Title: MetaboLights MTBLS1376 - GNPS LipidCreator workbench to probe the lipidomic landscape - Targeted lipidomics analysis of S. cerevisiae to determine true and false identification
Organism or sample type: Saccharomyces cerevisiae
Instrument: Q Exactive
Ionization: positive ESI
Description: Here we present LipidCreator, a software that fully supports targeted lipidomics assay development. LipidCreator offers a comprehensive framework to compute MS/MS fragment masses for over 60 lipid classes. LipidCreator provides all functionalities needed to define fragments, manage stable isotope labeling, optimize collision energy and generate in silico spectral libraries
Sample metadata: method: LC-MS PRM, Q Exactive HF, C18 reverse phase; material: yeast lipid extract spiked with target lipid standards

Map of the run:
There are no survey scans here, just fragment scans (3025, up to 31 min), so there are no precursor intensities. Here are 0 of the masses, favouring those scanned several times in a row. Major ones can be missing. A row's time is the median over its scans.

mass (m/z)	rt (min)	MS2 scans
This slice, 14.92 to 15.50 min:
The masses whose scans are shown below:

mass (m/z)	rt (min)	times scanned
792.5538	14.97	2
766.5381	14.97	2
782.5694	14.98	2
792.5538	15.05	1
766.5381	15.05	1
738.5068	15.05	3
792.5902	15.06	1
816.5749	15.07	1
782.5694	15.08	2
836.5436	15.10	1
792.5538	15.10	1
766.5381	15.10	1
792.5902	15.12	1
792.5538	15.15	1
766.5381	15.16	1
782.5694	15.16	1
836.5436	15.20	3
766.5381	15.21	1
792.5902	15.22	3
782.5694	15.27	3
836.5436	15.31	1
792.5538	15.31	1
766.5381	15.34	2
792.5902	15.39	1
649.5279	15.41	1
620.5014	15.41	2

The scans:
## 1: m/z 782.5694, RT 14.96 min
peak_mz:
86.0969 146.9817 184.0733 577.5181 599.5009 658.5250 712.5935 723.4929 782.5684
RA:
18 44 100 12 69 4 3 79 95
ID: Ion formula C42H82NNaO8P+; adduct and structure open. Class: Glycerophospholipids.
Annotated peaks: 86.0969 C5H12N+; 146.9817 C2H5NaO4P+; 599.5009 C37H68NaO4+; 723.4929 C39H73NaO8P+; 782.5684 C42H82NNaO8P+ (precursor)

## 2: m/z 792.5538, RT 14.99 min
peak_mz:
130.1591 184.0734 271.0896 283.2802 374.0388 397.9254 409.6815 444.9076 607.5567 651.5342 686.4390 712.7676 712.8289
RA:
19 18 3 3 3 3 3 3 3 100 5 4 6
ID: Ion formula C45H79NO8P+; adduct and structure open. Class: Glycerophospholipids.
Annotated peaks: 130.1591 C8H20N+; 651.5342 C43H71O4+

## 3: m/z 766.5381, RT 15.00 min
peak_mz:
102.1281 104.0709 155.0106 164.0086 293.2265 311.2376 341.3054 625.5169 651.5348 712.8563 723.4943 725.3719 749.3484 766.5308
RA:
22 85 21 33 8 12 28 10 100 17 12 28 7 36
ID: Tentative composition C43H77NO8P+.
Annotated peaks: 102.1281 C6H16N+; 104.0709 C4H10NO2+; 155.0106 C3H8O5P+; 293.2265 C22H29+; 311.2376 C22H31O+; 341.3054 C21H41O3+; 651.5348 C39H74NO4P+•; 766.5308 C43H77NO8P+ (precursor)

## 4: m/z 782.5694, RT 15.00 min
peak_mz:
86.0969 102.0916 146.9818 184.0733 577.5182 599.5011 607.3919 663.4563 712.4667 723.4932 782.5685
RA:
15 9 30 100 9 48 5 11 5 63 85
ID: Ion formula C42H82NNaO8P+; adduct and structure open. Class: Glycerophospholipids.
Annotated peaks: 86.0969 C5H12N+; 102.0916 C5H12NO+; 146.9818 C2H5NaO4P+; 599.5011 C37H68NaO4+; 723.4932 C39H73NaO8P+; 782.5685 C42H82NNaO8P+ (precursor)

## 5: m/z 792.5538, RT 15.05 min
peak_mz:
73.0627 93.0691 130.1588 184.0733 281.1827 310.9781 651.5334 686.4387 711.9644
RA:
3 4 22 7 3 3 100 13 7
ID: Ion formula C45H79NO8P+; adduct and structure open.

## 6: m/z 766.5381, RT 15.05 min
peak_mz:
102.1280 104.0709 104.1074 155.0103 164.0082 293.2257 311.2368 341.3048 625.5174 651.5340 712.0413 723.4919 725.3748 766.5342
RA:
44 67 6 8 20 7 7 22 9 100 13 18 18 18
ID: Tentative composition C43H77NO8P+.
Annotated peaks: 102.1280 C6H16N+; 104.0709 C4H10NO2+; 104.1074 C5H14NO+; 155.0103 C3H8O5P+; 293.2257 C22H29+; 311.2368 C22H31O+; 341.3048 C21H41O3+; 651.5340 C39H74NO4P+•; 766.5342 C43H77NO8P+ (precursor)

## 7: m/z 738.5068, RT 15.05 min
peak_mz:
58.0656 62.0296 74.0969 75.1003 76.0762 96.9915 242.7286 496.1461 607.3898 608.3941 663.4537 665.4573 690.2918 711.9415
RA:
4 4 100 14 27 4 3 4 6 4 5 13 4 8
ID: Fragments with one fitting formula: 76.0762 C3H10NO+, 74.0969 C4H12N+.

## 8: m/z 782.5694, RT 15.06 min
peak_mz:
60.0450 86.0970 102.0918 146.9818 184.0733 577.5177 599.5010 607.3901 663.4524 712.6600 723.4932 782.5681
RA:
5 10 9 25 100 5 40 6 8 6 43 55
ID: Ion formula C42H82NNaO8P+; adduct and structure open.
Annotated peaks: 60.0450 C2H6NO+; 86.0970 C5H12N+; 102.0918 C5H12NO+; 146.9818 C2H5NaO4P+; 577.5177 C35H70NaO4+; 599.5010 C37H68NaO4+; 723.4932 C39H73NaO8P+; 782.5681 C42H82NNaO8P+ (precursor)

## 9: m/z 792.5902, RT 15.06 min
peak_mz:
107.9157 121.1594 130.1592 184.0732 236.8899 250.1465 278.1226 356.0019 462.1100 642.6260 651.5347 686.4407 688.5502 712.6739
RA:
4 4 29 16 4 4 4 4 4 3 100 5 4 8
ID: A weak lead: PC O-38:6, C46H82NO7P, [M+H]+.
Annotated peaks: 130.1592 C8H20N+

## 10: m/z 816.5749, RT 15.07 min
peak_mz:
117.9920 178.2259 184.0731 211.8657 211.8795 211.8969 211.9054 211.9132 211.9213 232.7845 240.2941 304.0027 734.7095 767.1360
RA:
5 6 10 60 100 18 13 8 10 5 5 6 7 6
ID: Tentative composition C44H83NO10P+. The call may need more than this one scan. Much of the strong signal is not assigned to this ion.

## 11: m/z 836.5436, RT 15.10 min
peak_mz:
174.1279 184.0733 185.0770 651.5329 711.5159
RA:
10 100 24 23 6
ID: C46H79NO10P+; most likely C46H78NO10P as [M+H]+. No structure assigned.
Annotated peaks: 174.1279 C12H16N+

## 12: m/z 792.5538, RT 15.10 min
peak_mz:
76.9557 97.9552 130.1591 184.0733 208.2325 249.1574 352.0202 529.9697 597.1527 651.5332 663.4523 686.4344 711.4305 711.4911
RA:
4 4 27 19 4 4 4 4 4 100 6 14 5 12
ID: Ion formula C45H79NO8P+; adduct and structure open.

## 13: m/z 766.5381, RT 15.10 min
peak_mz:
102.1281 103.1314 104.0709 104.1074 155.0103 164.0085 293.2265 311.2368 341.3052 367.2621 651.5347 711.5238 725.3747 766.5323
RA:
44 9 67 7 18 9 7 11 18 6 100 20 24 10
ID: Tentative composition C43H77NO8P+.
Annotated peaks: 102.1281 C6H16N+; 104.0709 C4H10NO2+; 104.1074 C5H14NO+; 155.0103 C3H8O5P+; 293.2265 C22H29+; 311.2368 C22H31O+; 341.3052 C21H41O3+; 367.2621 C18H40O5P+; 651.5347 C39H74NO4P+•; 766.5323 C43H77NO8P+ (precursor)

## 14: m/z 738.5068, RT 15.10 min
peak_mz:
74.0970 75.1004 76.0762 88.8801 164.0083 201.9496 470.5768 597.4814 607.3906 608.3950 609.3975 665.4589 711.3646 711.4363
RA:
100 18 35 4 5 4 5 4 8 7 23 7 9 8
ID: Fragments with one fitting formula: 76.0762 C3H10NO+, 74.0970 C4H12N+.

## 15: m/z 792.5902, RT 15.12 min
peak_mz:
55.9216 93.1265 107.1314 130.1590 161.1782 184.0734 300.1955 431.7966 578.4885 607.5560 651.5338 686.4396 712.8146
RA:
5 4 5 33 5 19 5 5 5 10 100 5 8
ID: A weak lead: PC O-38:6, C46H82NO7P, [M+H]+.
Annotated peaks: 130.1590 C8H20N+; 300.1955 C19H26NO2+

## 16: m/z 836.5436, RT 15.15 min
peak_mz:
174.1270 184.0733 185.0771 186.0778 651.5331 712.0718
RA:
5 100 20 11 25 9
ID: C46H79NO10P+; most likely C46H78NO10P as [M+H]+. No structure assigned. Class: Glycerophospholipids. This scan alone may not settle the call.
Annotated peaks: 174.1270 C12H16N+

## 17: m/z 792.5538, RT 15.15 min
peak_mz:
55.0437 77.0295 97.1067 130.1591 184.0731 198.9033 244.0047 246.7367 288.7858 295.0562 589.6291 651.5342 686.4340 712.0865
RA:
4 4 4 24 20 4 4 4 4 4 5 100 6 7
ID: Ion formula C45H79NO8P+; adduct and structure open. Class: Glycerophospholipids.
Annotated peaks: 130.1591 C8H20N+; 651.5342 C43H71O4+

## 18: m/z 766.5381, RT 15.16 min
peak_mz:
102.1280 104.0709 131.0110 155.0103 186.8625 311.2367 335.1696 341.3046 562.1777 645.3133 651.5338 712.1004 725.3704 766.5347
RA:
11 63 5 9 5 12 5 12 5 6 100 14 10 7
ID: Tentative composition C43H77NO8P+.
Annotated peaks: 102.1280 C6H16N+; 104.0709 C4H10NO2+; 131.0110 CH8O5P+; 155.0103 C3H8O5P+; 311.2367 C22H31O+; 341.3046 C21H41O3+; 651.5338 C39H74NO4P+•; 766.5347 C43H77NO8P+ (precursor)

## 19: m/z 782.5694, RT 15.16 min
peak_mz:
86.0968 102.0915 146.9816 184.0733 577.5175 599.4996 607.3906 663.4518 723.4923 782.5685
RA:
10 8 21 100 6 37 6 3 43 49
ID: Ion formula C42H82NNaO8P+; adduct and structure open.
Annotated peaks: 86.0968 C5H12N+; 102.0915 C5H12NO+; 146.9816 C2H5NaO4P+; 577.5175 C35H70NaO4+; 723.4923 C39H73NaO8P+; 782.5685 C42H82NNaO8P+ (precursor)

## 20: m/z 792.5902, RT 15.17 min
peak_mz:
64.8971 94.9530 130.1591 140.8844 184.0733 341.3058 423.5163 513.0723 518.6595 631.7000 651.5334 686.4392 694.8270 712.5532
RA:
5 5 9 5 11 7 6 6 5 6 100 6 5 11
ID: A weak lead: PC O-38:6, C46H82NO7P, [M+H]+.
Annotated peaks: 94.9530 O4P+; 130.1591 C8H20N+; 341.3058 C21H41O3+

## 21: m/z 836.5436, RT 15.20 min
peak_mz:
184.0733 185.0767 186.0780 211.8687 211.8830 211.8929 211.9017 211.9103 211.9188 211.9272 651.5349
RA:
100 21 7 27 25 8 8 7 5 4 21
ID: C46H79NO10P+; most likely C46H78NO10P as [M+H]+. No structure assigned.

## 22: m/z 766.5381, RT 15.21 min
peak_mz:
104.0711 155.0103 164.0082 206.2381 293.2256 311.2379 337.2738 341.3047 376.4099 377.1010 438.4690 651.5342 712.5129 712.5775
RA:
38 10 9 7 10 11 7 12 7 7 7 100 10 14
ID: Tentative composition C43H77NO8P+.
Annotated peaks: 155.0103 C3H8O5P+; 293.2256 C22H29+; 311.2379 C22H31O+; 337.2738 C21H37O3+; 341.3047 C21H41O3+; 651.5342 C39H74NO4P+•

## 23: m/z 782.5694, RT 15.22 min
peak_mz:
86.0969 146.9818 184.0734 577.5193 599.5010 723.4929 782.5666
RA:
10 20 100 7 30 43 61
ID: Ion formula C42H82NNaO8P+; adduct and structure open. Class: Glycerophospholipids.
Annotated peaks: 86.0969 C5H12N+; 146.9818 C2H5NaO4P+; 577.5193 C37H69O4+; 599.5010 C37H68NaO4+; 723.4929 C39H73NaO8P+; 782.5666 C42H82NNaO8P+ (precursor)

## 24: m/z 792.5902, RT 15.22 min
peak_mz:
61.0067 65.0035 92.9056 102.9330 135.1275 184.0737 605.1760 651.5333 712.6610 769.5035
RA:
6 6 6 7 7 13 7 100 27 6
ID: Likely the lipid PC O-38:6 (C46H82NO7P, [M+H]+).

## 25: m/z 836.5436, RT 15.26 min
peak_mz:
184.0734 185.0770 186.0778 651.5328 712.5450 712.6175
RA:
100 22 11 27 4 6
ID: C46H79NO10P+; most likely C46H78NO10P as [M+H]+. No structure assigned. Class: Glycerophospholipids. This scan alone may not settle the call.
Annotated peaks: 712.5450 C44H75NO4P+

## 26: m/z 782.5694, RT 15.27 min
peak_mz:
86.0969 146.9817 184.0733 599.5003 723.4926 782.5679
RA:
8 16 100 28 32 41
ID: Ion formula C42H82NNaO8P+; adduct and structure open.
Annotated peaks: 86.0969 C5H12N+; 146.9817 C2H5NaO4P+; 599.5003 C37H68NaO4+; 723.4926 C39H73NaO8P+; 782.5679 C42H82NNaO8P+ (precursor)

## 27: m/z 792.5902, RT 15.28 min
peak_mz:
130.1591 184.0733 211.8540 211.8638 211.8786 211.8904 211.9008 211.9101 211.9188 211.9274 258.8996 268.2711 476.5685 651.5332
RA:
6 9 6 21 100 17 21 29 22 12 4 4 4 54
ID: Tentative composition C46H83NO7P+. Much of the strong signal is not assigned to this ion.

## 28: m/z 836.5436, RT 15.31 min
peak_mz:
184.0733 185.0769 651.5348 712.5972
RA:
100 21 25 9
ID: C46H79NO10P+; most likely C46H78NO10P as [M+H]+. No structure assigned. Class: Glycerophospholipids.

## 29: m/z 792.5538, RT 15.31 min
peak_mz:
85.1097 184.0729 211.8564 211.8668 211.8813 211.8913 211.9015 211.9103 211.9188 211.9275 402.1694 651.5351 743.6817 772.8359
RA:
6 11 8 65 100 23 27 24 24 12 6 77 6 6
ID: Tentative composition C45H79NO8P+. Much of the strong signal is not assigned to this ion.

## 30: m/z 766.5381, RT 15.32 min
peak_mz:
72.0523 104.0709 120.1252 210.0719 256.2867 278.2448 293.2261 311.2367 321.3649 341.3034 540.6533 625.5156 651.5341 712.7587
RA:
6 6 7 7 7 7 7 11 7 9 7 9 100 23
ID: Ion formula C43H77NO8P+; adduct and structure open. Class: Glycerophospholipids.
Annotated peaks: 293.2261 C22H29+; 311.2367 C22H31O+; 651.5341 C39H74NO4P+•

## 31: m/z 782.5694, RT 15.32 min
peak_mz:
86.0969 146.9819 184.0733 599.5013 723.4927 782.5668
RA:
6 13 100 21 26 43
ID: Ion formula C42H82NNaO8P+; adduct and structure open. Class: Glycerophospholipids.
Annotated peaks: 86.0969 C5H12N+; 146.9819 C2H5NaO4P+; 599.5013 C37H68NaO4+; 723.4927 C39H73NaO8P+; 782.5668 C42H82NNaO8P+ (precursor)

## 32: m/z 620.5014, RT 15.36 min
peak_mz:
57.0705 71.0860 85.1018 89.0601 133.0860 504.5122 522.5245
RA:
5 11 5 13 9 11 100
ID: C34H71NO6P+; most likely C34H70NO6P as [M+H]+. No structure assigned.
Annotated peaks: 57.0705 C4H9+; 71.0860 C5H11+; 85.1018 C6H13+; 522.5245 C34H68NO2+

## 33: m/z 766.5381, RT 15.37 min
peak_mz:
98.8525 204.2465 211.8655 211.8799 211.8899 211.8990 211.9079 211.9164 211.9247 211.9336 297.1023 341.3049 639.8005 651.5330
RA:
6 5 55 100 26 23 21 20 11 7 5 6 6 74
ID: Tentative composition C43H77NO8P+. Much of the strong signal is not assigned to this ion.

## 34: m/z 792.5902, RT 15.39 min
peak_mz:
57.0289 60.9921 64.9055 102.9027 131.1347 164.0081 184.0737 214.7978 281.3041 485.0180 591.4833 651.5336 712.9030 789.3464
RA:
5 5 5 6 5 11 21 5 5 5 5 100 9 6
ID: Likely the lipid PC O-38:6 (C46H82NO7P, [M+H]+). This scan alone may not settle the call.
Annotated peaks: 60.9921 CHO3+

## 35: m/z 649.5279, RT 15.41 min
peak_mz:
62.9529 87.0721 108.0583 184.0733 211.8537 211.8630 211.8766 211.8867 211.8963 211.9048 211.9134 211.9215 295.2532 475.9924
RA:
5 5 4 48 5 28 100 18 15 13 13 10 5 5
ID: Tentative composition C35H74N2O6P+. This scan alone may not settle the call. Much of the strong signal is not assigned to this ion.

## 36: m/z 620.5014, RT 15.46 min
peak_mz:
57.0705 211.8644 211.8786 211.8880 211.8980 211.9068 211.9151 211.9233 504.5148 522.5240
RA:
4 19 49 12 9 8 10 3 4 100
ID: C34H71NO6P+; most likely C34H70NO6P as [M+H]+. No structure assigned. Class: Sphingolipids.
Annotated peaks: 522.5240 C34H68NO2+

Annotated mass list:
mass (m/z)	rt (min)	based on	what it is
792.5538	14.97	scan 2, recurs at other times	C45H79NO8P+ (perhaps background, or a peak's tail)
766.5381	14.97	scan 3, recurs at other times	tentatively C43H77NO8P+ (perhaps background, or a peak's tail)
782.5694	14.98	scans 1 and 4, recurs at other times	C42H82NNaO8P+ (perhaps background, or a peak's tail)
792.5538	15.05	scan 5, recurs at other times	probably C45H79NO8P+ (perhaps background, or a peak's tail)
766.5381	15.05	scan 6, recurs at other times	tentatively C43H77NO8P+ (perhaps background, or a peak's tail)
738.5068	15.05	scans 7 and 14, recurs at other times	unknown (perhaps background, or a peak's tail)
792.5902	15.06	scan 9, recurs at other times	tentatively PC O-38:6, C46H82NO7P [M+H]+ (perhaps background, or a peak's tail)
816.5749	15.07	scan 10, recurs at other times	tentatively C44H83NO10P+ (the spectrum may be mixed) (perhaps background, or a peak's tail)
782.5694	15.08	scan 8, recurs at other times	C42H82NNaO8P+ (perhaps background, or a peak's tail)
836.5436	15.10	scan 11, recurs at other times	probably C46H78NO10P [M+H]+ (perhaps background, or a peak's tail)
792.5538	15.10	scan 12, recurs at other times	probably C45H79NO8P+ (perhaps background, or a peak's tail)
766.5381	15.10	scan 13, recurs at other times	tentatively C43H77NO8P+ (perhaps background, or a peak's tail)
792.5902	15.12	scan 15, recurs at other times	tentatively PC O-38:6, C46H82NO7P [M+H]+ (perhaps background, or a peak's tail)
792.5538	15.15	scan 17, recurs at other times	C45H79NO8P+ (perhaps background, or a peak's tail)
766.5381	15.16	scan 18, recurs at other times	tentatively C43H77NO8P+ (perhaps background, or a peak's tail)
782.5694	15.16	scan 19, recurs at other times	C42H82NNaO8P+ (perhaps background, or a peak's tail)
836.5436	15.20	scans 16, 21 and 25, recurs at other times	probably C46H78NO10P [M+H]+ (perhaps background, or a peak's tail)
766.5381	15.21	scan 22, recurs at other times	tentatively C43H77NO8P+ (perhaps background, or a peak's tail)
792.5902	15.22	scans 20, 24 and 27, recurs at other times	likely PC O-38:6, C46H82NO7P [M+H]+ (perhaps background, or a peak's tail)
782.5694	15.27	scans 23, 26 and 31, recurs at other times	C42H82NNaO8P+ (perhaps background, or a peak's tail)
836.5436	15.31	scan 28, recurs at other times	probably C46H78NO10P [M+H]+ (perhaps background, or a peak's tail)
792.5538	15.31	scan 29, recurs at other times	tentatively C45H79NO8P+ (the spectrum may be mixed) (perhaps background, or a peak's tail)
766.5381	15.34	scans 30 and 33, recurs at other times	C43H77NO8P+ (perhaps background, or a peak's tail)
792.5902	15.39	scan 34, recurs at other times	likely PC O-38:6, C46H82NO7P [M+H]+ (perhaps background, or a peak's tail)
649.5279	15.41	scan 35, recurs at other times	tentatively C35H74N2O6P+ (the spectrum may be mixed) (perhaps background, or a peak's tail)
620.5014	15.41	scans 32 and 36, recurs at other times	probably C34H70NO6P [M+H]+ (perhaps background, or a peak's tail)